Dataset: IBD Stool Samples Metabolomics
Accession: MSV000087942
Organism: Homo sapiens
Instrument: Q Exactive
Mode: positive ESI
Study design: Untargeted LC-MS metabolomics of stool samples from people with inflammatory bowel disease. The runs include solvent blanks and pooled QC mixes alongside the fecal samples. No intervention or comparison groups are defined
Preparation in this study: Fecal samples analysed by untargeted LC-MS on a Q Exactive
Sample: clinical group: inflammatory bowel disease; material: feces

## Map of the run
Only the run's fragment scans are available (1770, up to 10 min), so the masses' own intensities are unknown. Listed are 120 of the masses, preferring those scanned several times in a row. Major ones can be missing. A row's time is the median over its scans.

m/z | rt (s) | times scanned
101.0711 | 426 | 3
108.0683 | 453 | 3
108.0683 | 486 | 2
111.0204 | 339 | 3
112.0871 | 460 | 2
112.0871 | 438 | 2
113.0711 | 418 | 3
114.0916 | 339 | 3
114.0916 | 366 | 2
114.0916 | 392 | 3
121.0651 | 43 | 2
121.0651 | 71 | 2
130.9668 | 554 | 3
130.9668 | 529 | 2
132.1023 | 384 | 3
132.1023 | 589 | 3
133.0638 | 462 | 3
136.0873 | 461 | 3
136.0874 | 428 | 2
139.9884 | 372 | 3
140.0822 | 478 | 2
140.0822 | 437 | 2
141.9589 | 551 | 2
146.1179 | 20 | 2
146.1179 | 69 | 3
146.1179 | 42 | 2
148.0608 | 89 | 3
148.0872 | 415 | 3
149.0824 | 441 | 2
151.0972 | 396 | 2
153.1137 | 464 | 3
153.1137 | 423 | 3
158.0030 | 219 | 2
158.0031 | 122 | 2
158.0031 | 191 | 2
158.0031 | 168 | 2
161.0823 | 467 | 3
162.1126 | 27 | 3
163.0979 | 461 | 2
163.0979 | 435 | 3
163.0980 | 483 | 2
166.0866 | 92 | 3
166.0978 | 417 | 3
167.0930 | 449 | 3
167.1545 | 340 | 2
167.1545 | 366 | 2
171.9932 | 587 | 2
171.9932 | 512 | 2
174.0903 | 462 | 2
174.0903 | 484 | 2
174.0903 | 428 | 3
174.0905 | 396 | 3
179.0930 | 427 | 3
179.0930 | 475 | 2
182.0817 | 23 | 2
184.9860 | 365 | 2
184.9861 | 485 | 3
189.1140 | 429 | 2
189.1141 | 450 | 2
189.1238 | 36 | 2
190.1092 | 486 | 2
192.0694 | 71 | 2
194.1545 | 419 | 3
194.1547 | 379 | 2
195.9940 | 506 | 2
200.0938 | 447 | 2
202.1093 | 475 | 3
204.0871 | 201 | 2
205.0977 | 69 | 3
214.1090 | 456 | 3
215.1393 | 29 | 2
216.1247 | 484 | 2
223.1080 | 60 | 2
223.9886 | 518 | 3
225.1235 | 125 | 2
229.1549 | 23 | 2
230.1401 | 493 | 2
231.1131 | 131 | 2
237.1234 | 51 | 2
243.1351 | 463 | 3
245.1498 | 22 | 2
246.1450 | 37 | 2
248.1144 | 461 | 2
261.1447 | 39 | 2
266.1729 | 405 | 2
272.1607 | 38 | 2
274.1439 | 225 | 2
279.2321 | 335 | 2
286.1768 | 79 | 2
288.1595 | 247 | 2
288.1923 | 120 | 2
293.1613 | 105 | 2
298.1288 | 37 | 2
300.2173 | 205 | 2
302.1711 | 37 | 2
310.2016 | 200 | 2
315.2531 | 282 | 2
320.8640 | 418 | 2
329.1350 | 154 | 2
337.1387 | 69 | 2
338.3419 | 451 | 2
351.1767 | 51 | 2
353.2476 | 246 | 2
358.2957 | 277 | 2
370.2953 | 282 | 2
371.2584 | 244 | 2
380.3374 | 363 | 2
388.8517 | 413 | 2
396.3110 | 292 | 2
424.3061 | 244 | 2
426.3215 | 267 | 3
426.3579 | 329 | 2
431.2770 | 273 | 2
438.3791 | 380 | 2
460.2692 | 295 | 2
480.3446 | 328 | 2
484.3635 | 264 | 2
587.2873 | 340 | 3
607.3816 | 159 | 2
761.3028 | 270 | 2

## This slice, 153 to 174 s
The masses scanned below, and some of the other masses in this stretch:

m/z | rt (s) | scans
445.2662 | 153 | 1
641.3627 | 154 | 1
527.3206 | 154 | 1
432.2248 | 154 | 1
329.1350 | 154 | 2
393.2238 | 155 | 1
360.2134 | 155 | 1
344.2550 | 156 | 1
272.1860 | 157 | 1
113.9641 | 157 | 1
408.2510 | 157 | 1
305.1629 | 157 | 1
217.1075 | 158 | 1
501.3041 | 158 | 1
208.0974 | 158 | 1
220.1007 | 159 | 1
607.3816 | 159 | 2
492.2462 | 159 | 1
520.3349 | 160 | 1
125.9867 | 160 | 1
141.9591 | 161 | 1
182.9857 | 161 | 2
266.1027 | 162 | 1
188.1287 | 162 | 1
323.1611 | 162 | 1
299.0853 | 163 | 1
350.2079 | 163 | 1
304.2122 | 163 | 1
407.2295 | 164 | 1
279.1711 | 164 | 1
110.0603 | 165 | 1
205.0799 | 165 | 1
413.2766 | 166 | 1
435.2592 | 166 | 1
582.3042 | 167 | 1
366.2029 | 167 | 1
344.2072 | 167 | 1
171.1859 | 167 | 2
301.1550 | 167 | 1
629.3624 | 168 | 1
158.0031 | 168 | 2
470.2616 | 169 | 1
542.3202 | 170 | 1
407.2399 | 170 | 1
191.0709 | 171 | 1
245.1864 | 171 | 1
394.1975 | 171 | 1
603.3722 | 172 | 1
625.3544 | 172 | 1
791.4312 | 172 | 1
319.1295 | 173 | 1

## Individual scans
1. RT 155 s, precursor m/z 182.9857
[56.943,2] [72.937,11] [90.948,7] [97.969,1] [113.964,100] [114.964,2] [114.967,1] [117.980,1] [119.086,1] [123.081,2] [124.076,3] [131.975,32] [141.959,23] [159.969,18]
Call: Reads as inorganic or metal-containing ion.

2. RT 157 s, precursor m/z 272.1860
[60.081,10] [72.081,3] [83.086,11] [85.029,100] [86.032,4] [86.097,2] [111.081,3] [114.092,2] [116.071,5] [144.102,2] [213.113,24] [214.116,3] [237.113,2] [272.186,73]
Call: [M+H]+ of CAR 7:1, C14H25NO4 (rule-based lipid annotation).
Peak assignments: m/z 60.081 C3H10N+; m/z 83.086 C6H11+; m/z 85.029 C4H5O2+; m/z 116.071 C5H10NO2+; m/z 213.113 C11H17O4+; m/z 272.186 precursor

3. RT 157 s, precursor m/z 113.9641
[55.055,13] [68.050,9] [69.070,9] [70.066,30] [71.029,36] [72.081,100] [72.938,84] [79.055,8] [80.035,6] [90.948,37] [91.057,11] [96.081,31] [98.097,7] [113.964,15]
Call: Unknown.

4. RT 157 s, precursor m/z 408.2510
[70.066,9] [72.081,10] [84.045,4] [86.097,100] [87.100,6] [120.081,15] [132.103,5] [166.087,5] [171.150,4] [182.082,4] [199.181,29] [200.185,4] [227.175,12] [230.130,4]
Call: [M+H]+ of C21H33N3O5; a weak lead is Leu-Ile-Tyr, CCC(C)C(NC(=O)C(N)CC(C)C)C(=O)NC(Cc1ccc(O)cc1)C(=O)O or something close to it. Class: Polypeptides.
Peak assignments: m/z 70.066 C4H8N+; m/z 72.081 C4H10N+; m/z 84.045 C4H6NO+; m/z 86.097 C5H12N+; m/z 120.081 C8H10N+; m/z 132.103 C6H14NO2+; m/z 166.087 C9H12NO2+; m/z 171.150 C9H19N2O+; m/z 199.181 C11H23N2O+; m/z 227.175 C12H23N2O2+
Ranked candidates for C21H33N3O5 [M+H]+: Leu-Ile-Tyr, CCC(C)C(NC(=O)C(N)CC(C)C)C(=O)NC(Cc1ccc(O)cc1)C(=O)O 5%; Leu-Leu-Tyr, CC(C)CC(N)C(=O)NC(CC(C)C)C(=O)NC(Cc1ccc(O)cc1)C(=O)O 5%; Ile-Ile-Tyr, CCC(C)C(N)C(=O)NC(C(=O)NC(Cc1ccc(O)cc1)C(=O)O)C(C)CC 3%; Ile-Leu-Tyr, CCC(C)C(N)C(=O)NC(CC(C)C)C(=O)NC(Cc1ccc(O)cc1)C(=O)O 3%; none of these 84%

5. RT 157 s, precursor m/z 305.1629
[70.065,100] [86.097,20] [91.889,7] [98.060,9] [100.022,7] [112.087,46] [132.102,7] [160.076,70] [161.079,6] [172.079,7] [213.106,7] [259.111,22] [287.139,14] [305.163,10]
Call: Fragments with one fitting formula: 132.102 C6H14NO2+, 112.087 C5H10N3+, 98.060 C5H8NO+, 86.097 C5H12N+, 70.065 C4H8N+. Possible markers: 86.097 (leucine or isoleucine immonium), 70.065 (proline immonium).

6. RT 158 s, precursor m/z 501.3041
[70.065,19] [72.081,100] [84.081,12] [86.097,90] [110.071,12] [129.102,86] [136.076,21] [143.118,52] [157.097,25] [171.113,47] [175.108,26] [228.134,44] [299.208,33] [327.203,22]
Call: Best ion formula, uncertain: C22H41N6O7+.
Peak assignments: m/z 70.065 C4H8N+; m/z 72.081 C4H10N+; m/z 84.081 C5H10N+; m/z 86.097 C5H12N+; m/z 110.071 C5H8N3+; m/z 129.102 C6H13N2O+; m/z 136.076 C8H10NO+; m/z 143.118 C7H15N2O+; m/z 157.097 C7H13N2O2+; m/z 171.113 C8H15N2O2+; m/z 175.108 C7H15N2O3+; m/z 228.134 C10H18N3O3+; m/z 299.208 C14H27N4O3+; m/z 327.203 C15H27N4O4+

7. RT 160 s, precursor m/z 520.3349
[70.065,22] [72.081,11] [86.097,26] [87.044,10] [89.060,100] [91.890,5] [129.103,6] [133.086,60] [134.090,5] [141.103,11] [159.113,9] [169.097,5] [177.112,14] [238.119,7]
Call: Best ion formula, uncertain: C22H50NO12+. Class: Organooxygen compounds.
Peak assignments: m/z 87.044 C4H7O2+; m/z 89.060 C4H9O2+; m/z 133.086 C6H13O3+; m/z 177.112 C8H17O4+

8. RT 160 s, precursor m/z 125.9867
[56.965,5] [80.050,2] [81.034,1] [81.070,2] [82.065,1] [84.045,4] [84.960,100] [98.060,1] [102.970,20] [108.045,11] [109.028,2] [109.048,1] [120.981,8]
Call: Reads as calcium adduct ion (CaC3H4NO2+).

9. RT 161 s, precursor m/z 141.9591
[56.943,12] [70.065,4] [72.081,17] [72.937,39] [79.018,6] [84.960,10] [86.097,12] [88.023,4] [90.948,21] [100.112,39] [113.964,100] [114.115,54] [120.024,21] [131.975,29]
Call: Reads as inorganic or metal-containing ion.

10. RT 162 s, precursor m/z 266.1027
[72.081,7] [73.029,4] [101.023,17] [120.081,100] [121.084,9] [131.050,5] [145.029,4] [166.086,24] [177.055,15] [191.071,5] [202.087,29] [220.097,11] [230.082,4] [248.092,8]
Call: [M+H]+ of C13H15NO5, probably N-succinyl-phenylalanine, O=C(O)CCC(=O)NC(Cc1ccccc1)C(=O)O. Class: Carboxylic acids and derivatives.
Peak assignments: m/z 72.081 C4H10N+; m/z 73.029 C3H5O2+; m/z 101.023 C4H5O3+ (piece *C(=O)CCC(=O)O); m/z 120.081 C8H10N+ phenylalanine immonium; m/z 131.050 C9H7O+; m/z 145.029 C9H5O2+; m/z 166.086 C9H12NO2+ (piece *NC(Cc1ccccc1)C(=O)O); m/z 177.055 C10H9O3+; m/z 191.071 C11H11O3+; m/z 202.087 C12H12NO2+; m/z 220.097 C12H14NO3+; m/z 230.082 C13H12NO3+; m/z 248.092 C13H14NO4+
Ranked candidates for C13H15NO5 [M+H]+: N-succinyl-phenylalanine, O=C(O)CCC(=O)NC(Cc1ccccc1)C(=O)O 73%; none of these 27%

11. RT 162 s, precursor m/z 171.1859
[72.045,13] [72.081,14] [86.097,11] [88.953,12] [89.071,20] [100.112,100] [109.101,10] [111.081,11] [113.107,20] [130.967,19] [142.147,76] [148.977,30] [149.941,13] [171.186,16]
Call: Ion C10H23N2+, likely [M+H]+ of C10H22N2; structure open.
Peak assignments: m/z 72.081 C4H10N+; m/z 86.097 C5H12N+; m/z 100.112 C6H14N+; m/z 113.107 C6H13N2+; m/z 171.186 precursor
Ranked candidates for C10H22N2 [M+H]+: N,N,N',N'-tetraethylethene-1,2-diamine, CCN(C=CN(CC)CC)CC 17%; none of these 83%

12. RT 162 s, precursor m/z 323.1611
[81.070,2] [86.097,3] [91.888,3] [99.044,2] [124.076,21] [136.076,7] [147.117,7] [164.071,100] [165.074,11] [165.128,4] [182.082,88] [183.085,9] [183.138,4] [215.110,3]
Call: Best ion formula, uncertain: C16H23N2O5+.
Peak assignments: m/z 124.076 C7H10NO+; m/z 136.076 C8H10NO+; m/z 147.117 C11H15+; m/z 164.071 C9H10NO2+; m/z 182.082 C9H12NO3+; m/z 183.138 C11H19O2+

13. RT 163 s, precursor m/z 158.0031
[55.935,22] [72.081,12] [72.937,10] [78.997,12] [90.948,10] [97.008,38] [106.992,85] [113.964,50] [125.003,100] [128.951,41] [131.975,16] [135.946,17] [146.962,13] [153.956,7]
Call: Unassigned.

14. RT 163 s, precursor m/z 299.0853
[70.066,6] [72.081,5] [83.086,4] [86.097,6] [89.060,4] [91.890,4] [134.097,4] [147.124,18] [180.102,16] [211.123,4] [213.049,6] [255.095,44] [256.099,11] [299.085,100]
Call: Best ion formula, uncertain: C16H15N2O2S+. Another ion of the same compound would help confirm this.

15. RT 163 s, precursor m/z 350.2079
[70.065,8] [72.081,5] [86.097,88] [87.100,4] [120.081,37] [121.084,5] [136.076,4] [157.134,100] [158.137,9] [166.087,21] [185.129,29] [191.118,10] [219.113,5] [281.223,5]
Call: [M+H]+ of C18H27N3O4; probably Ile-Ala-Phe, CCC(C)C(N)C(=O)NC(C)C(=O)NC(Cc1ccccc1)C(=O)O or a near isomer. Class: Polypeptides.
Peak assignments: m/z 70.065 C4H8N+; m/z 72.081 C4H10N+; m/z 86.097 C5H12N+; m/z 120.081 C8H10N+; m/z 157.134 C8H17N2O+; m/z 166.087 C9H12NO2+; m/z 185.129 C9H17N2O2+; m/z 191.118 C11H15N2O+; m/z 219.113 C12H15N2O2+

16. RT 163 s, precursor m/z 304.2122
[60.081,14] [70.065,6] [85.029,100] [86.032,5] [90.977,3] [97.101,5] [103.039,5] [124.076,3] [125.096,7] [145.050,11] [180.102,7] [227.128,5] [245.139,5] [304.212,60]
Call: CAR 8:0;O, C15H29NO5, [M+H]+; acylcarnitine by its class-specific fragments.
Peak assignments: m/z 60.081 C3H10N+; m/z 70.065 C4H8N+; m/z 85.029 C4H5O2+; m/z 97.101 C7H13+; m/z 103.039 C4H7O3+; m/z 125.096 C8H13O+; m/z 145.050 C6H9O4+; m/z 227.128 C12H19O4+; m/z 245.139 C12H21O5+; m/z 304.212 precursor

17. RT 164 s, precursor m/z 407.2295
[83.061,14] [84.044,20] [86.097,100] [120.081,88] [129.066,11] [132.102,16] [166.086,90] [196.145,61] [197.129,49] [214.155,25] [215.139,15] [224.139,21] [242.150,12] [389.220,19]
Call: [M+H]+ of C20H30N4O5; a weak lead is Gln-Ile-Phe, CCC(C)C(NC(=O)C(N)CCC(N)=O)C(=O)NC(Cc1ccccc1)C(=O)O or something close to it.
Peak assignments: m/z 83.061 C4H7N2+; m/z 84.044 C4H6NO+; m/z 86.097 C5H12N+; m/z 120.081 C8H10N+; m/z 129.066 C5H9N2O2+; m/z 132.102 C6H14NO2+; m/z 166.086 C9H12NO2+; m/z 196.145 C10H18N3O+; m/z 197.129 C10H17N2O2+; m/z 214.155 C10H20N3O2+; m/z 215.139 C10H19N2O3+; m/z 224.139 C11H18N3O2+; m/z 242.150 C11H20N3O3+; m/z 389.220 C20H29N4O4+
Ranked candidates for C20H30N4O5 [M+H]+: Gln-Ile-Phe, CCC(C)C(NC(=O)C(N)CCC(N)=O)C(=O)NC(Cc1ccccc1)C(=O)O 26%; Gln-Leu-Phe, CC(C)CC(NC(=O)C(N)CCC(N)=O)C(=O)NC(Cc1ccccc1)C(=O)O 8%; none of these 66%

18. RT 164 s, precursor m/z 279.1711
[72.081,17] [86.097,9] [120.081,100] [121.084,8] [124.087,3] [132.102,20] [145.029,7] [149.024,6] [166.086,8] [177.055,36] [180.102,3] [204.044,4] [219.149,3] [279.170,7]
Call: [M+H]+ of C15H22N2O3; a weak lead is Phenylalanylisoleucine, CCC(C)C(NC(=O)C(N)Cc1ccccc1)C(=O)O or something close to it.
Peak assignments: m/z 72.081 C4H10N+; m/z 86.097 C5H12N+; m/z 120.081 C8H10N+; m/z 132.102 C6H14NO2+; m/z 145.029 C9H5O2+; m/z 149.024 C8H5O3+; m/z 166.086 C9H12NO2+; m/z 177.055 C10H9O3+; m/z 279.170 precursor

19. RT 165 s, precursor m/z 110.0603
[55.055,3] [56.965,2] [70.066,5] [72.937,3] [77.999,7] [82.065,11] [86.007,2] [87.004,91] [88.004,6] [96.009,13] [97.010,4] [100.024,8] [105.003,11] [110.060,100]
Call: The ion is C6H8NO+. This scan alone may not settle the call. Much of the strong signal is not assigned to this ion.

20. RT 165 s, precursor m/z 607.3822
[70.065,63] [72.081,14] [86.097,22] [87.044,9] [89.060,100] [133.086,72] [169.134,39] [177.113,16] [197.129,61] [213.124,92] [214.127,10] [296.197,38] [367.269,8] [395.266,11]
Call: Ion C30H51N6O7+, likely [M+H]+ of C30H50N6O7; structure open. This scan alone may not settle the call.
Peak assignments: m/z 70.065 C4H8N+; m/z 72.081 C4H10N+; m/z 86.097 C5H12N+; m/z 87.044 C4H7O2+; m/z 169.134 C9H17N2O+; m/z 197.129 C10H17N2O2+; m/z 213.124 C10H17N2O3+; m/z 296.197 C15H26N3O3+; m/z 367.269 C18H39O7+; m/z 395.266 C20H35N4O4+
Ranked candidates for C30H50N6O7 [M+H]+: CC(C)C(NC(=O)C1CCCN1)C(=O)NC(C(=O)NC(C(=O)N1CCCC1C(=O)N1CCCC1C(=O)O)C(C)C)C(C)C 43%; none of these 57%

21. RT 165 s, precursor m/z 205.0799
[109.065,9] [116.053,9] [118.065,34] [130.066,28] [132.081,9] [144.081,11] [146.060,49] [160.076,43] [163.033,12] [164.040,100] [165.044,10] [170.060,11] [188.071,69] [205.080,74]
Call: Ion C11H13N2S+, likely [M+H]+ of C11H12N2S; structure open.
Peak assignments: m/z 116.053 C5H10NS+; m/z 118.065 C8H8N+; m/z 130.066 C9H8N+; m/z 132.081 C9H10N+; m/z 144.081 C10H10N+; m/z 163.033 C8H7N2S+; m/z 164.040 C8H8N2S+•; m/z 205.080 precursor
Ranked candidates for C11H12N2S [M+H]+: 1-methyl-2-prop-2-enylsulfanylbenzimidazole, C=CCSc1nc2ccccc2n1C 7%; 6-methyl-2-prop-2-enylsulfanyl-1H-benzimidazole, C=CCSc1nc2ccc(C)cc2[nH]1 5%; 6-methyl-3-prop-2-enyl-1,3-benzothiazol-2-imine, C=CCn1c(=N)sc2cc(C)ccc21 3%; none of these 85%

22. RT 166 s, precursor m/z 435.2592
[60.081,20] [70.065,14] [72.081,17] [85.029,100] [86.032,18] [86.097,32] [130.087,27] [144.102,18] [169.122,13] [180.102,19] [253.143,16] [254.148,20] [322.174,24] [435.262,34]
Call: Ion C20H36N4NaO5+, likely [M+Na]+ of C20H36N4O5; structure open. Class: Polypeptides. Another ion of the same compound would help confirm this.
Peak assignments: m/z 60.081 C3H10N+; m/z 70.065 C4H8N+; m/z 72.081 C4H10N+; m/z 85.029 C4H5O2+; m/z 86.097 C5H12N+; m/z 130.087 C6H12NO2+; m/z 144.102 C7H14NO2+; m/z 169.122 C10H17O2+; m/z 180.102 C10H14NO2+; m/z 254.148 C10H21N3NaO3+; m/z 322.174 C14H25N3NaO4+; m/z 435.262 precursor

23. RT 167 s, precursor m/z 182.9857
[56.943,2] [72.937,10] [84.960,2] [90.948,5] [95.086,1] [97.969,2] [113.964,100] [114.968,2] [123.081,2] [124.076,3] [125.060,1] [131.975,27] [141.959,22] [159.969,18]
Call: Reads as inorganic or metal-containing ion.

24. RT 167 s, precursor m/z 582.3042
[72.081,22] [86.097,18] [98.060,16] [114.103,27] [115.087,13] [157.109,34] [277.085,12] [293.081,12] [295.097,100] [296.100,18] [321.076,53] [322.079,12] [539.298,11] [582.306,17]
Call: Ion C29H40N7O6+, likely [M+H]+ of C29H39N7O6; structure open.
Peak assignments: m/z 72.081 C4H10N+; m/z 86.097 C5H12N+; m/z 98.060 C5H8NO+; m/z 114.103 C5H12N3+; m/z 115.087 C5H11N2O+; m/z 157.109 C6H13N4O+; m/z 293.081 C18H13O4+; m/z 295.097 C18H15O4+; m/z 321.076 C19H13O5+; m/z 539.298 C28H39N6O5+; m/z 582.306 precursor
Ranked candidates for C29H39N7O6 [M+H]+: COc1cc(C2Oc3ccc(C=CC(=O)NCCCCNC(N)=O)cc3C2C(=O)NCCCCNC(=N)N)ccc1O (in silico) 17%; none of these 83%

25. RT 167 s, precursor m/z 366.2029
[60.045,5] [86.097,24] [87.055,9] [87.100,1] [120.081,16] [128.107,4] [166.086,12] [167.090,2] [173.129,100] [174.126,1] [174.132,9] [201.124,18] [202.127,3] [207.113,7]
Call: [M+H]+ of C18H27N3O5; a weak lead is Ser-Leu-Phe, CC(C)CC(NC(=O)C(N)CO)C(=O)NC(Cc1ccccc1)C(=O)O or something close to it. Class: Polypeptides.
Peak assignments: m/z 60.045 C2H6NO+; m/z 86.097 C5H12N+; m/z 87.055 C3H7N2O+; m/z 120.081 C8H10N+; m/z 128.107 C7H14NO+; m/z 166.086 C9H12NO2+; m/z 173.129 C8H17N2O2+; m/z 201.124 C9H17N2O3+; m/z 207.113 C11H15N2O2+
Ranked candidates for C18H27N3O5 [M+H]+: Ser-Leu-Phe, CC(C)CC(NC(=O)C(N)CO)C(=O)NC(Cc1ccccc1)C(=O)O 26%; Ser-Ile-Phe, CCC(C)C(NC(=O)C(N)CO)C(=O)NC(Cc1ccccc1)C(=O)O 7%; none of these 67%

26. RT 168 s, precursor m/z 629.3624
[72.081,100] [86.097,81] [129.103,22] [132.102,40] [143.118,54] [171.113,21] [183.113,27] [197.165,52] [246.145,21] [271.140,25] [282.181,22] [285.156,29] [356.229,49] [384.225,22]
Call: Best ion formula, uncertain: C30H50N6NaO7+. Another ion of the same compound would help confirm this.
Peak assignments: m/z 72.081 C4H10N+; m/z 86.097 C5H12N+; m/z 129.103 C6H13N2O+; m/z 132.102 C6H14NO2+; m/z 143.118 C7H15N2O+; m/z 171.113 C8H15N2O2+; m/z 183.113 C9H15N2O2+; m/z 197.165 C11H21N2O+; m/z 246.145 C10H20N3O4+; m/z 271.140 C11H19N4O4+; m/z 282.181 C14H24N3O3+; m/z 285.156 C12H21N4O4+; m/z 356.229 C16H30N5O4+; m/z 384.225 C17H30N5O5+

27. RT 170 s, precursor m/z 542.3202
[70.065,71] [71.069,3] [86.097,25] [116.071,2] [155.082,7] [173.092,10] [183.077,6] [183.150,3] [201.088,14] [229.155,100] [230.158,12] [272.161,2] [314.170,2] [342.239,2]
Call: Best ion formula, uncertain: C25H44N5O8+.
Peak assignments: m/z 70.065 C4H8N+; m/z 86.097 C5H12N+; m/z 155.082 C7H11N2O2+; m/z 173.092 C7H13N2O3+; m/z 183.077 C8H11N2O3+; m/z 201.088 C8H13N2O4+; m/z 229.155 C11H21N2O3+

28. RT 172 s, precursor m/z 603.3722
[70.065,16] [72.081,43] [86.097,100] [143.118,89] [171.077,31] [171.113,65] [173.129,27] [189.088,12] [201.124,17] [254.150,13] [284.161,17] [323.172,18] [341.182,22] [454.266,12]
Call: Ion C27H51N6O9+, likely [M+H]+ of C27H50N6O9; structure open.
Peak assignments: m/z 70.065 C4H8N+; m/z 72.081 C4H10N+; m/z 86.097 C5H12N+; m/z 143.118 C7H15N2O+; m/z 171.077 C7H11N2O3+; m/z 171.113 C8H15N2O2+; m/z 173.129 C8H17N2O2+; m/z 189.088 C7H13N2O4+; m/z 201.124 C9H17N2O3+; m/z 254.150 C12H20N3O3+; m/z 284.161 C13H22N3O4+; m/z 454.266 C21H36N5O6+

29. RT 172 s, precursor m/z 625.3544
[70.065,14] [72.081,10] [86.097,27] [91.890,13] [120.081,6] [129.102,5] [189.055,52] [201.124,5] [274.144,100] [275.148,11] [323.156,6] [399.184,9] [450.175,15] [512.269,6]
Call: Comes out with scan 28, and together they fit one molecule, C27H50N6O9, as [M+H]+ there and [M+Na]+ here. So this ion is probably C27H50N6NaO9+.
Peak assignments: m/z 70.065 C4H8N+; m/z 72.081 C4H10N+; m/z 86.097 C5H12N+; m/z 120.081 C8H10N+; m/z 129.102 C6H13N2O+; m/z 189.055 C11H9O3+; m/z 201.124 C9H17N2O3+; m/z 274.144 C16H20NO3+; m/z 323.156 C11H23N4O7+; m/z 450.175 C20H29NNaO9+; m/z 512.269 C21H39N5NaO8+

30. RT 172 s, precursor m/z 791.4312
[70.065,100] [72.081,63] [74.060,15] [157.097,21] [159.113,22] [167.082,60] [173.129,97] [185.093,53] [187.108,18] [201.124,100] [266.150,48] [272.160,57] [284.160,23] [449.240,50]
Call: Best ion formula, uncertain: C37H59N8O11+.
Peak assignments: m/z 70.065 C4H8N+; m/z 72.081 C4H10N+; m/z 74.060 C3H8NO+; m/z 157.097 C7H13N2O2+; m/z 159.113 C7H15N2O2+; m/z 167.082 C8H11N2O2+; m/z 173.129 C8H17N2O2+; m/z 185.093 C8H13N2O3+; m/z 187.108 C8H15N2O3+; m/z 201.124 C9H17N2O3+; m/z 266.150 C13H20N3O3+; m/z 272.160 C12H22N3O4+; m/z 284.160 C13H22N3O4+
Ranked candidates for C37H58N8O11 [M+H]+: CC(NC(=O)C(NC(=O)C(N)C(C)O)C(C)C)C(=O)NC(C)C(=O)N1CCCC1C(=O)NC(CO)C(=O)NC(C(=O)NC(Cc1ccccc1)C(=O)O)C(C)C 22%; none of these 78%

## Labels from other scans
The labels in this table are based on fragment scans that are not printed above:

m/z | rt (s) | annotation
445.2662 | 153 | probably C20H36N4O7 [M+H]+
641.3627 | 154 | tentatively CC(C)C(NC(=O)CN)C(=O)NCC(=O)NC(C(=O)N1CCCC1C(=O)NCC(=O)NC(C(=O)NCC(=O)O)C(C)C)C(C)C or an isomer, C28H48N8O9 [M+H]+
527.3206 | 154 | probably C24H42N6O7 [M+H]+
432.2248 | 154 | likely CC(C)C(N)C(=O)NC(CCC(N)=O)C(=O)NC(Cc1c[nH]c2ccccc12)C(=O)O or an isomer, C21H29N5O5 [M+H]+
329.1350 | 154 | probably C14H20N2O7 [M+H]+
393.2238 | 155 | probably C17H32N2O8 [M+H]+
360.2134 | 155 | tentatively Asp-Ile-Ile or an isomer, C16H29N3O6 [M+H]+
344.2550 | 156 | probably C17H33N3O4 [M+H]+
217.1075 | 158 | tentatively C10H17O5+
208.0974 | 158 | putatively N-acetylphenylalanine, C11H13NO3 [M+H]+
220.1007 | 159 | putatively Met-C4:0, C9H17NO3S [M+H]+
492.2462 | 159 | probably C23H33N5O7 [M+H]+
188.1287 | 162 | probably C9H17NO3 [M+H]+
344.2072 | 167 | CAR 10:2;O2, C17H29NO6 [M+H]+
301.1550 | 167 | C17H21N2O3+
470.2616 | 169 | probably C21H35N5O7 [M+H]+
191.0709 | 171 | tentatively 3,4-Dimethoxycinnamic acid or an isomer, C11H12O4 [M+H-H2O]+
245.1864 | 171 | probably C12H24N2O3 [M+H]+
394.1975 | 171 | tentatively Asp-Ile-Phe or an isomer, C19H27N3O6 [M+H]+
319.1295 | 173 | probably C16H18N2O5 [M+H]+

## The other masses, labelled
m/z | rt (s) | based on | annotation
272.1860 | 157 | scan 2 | CAR 7:1, C14H25NO4 [M+H]+
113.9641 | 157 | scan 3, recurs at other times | unknown (perhaps background, or a peak's tail)
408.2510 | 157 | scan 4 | tentatively Leu-Ile-Tyr or an isomer, C21H33N3O5 [M+H]+
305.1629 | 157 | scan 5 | unknown
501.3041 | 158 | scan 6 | tentatively C22H41N6O7+
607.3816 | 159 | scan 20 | probably C30H50N6O7 [M+H]+
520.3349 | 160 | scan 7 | tentatively C22H50NO12+
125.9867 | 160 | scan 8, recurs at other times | probably a calcium adduct ion (perhaps background, or a peak's tail)
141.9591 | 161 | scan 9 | probably an inorganic or metal-containing ion
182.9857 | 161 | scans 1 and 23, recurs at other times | probably an inorganic or metal-containing ion (perhaps background, or a peak's tail)
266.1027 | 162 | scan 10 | likely N-succinyl-phenylalanine, C13H15NO5 [M+H]+
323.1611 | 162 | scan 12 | tentatively C16H23N2O5+
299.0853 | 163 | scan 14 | tentatively C16H15N2O2S+
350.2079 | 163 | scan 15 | likely Ile-Ala-Phe or an isomer, C18H27N3O4 [M+H]+
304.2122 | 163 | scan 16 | CAR 8:0;O, C15H29NO5 [M+H]+
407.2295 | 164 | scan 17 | tentatively Gln-Ile-Phe or an isomer, C20H30N4O5 [M+H]+
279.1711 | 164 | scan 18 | tentatively Phenylalanylisoleucine or an isomer, C15H22N2O3 [M+H]+
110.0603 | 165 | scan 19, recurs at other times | probably C6H8NO+ (the spectrum may be mixed) (perhaps background, or a peak's tail)
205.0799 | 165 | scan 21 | probably C11H12N2S [M+H]+
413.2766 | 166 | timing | probably [M+H]+ of the molecule that gives 435.2592 (C20H36N4O5)
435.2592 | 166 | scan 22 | probably C20H36N4O5 [M+Na]+
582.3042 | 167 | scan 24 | probably C29H39N7O6 [M+H]+
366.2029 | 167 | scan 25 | tentatively Ser-Leu-Phe or an isomer, C18H27N3O5 [M+H]+
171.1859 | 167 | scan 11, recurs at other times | probably C10H22N2 [M+H]+ (perhaps background, or a peak's tail)
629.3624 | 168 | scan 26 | tentatively C30H50N6NaO7+
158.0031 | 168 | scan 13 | unknown
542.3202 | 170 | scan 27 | tentatively C25H44N5O8+
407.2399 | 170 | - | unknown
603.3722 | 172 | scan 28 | probably C27H50N6O9 [M+H]+
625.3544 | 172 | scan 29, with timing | probably [M+Na]+ of the molecule that gives 603.3722 (C27H50N6O9)
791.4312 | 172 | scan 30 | tentatively C37H59N8O11+

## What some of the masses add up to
- At 166 s, 2 masses probably come from one molecule, C20H36N4O5: 435.2592 [M+Na]+ and 413.2766 [M+H]+.
- At 172 s, 2 masses probably come from one molecule, C27H50N6O9: 603.3722 [M+H]+ and 625.3544 [M+Na]+.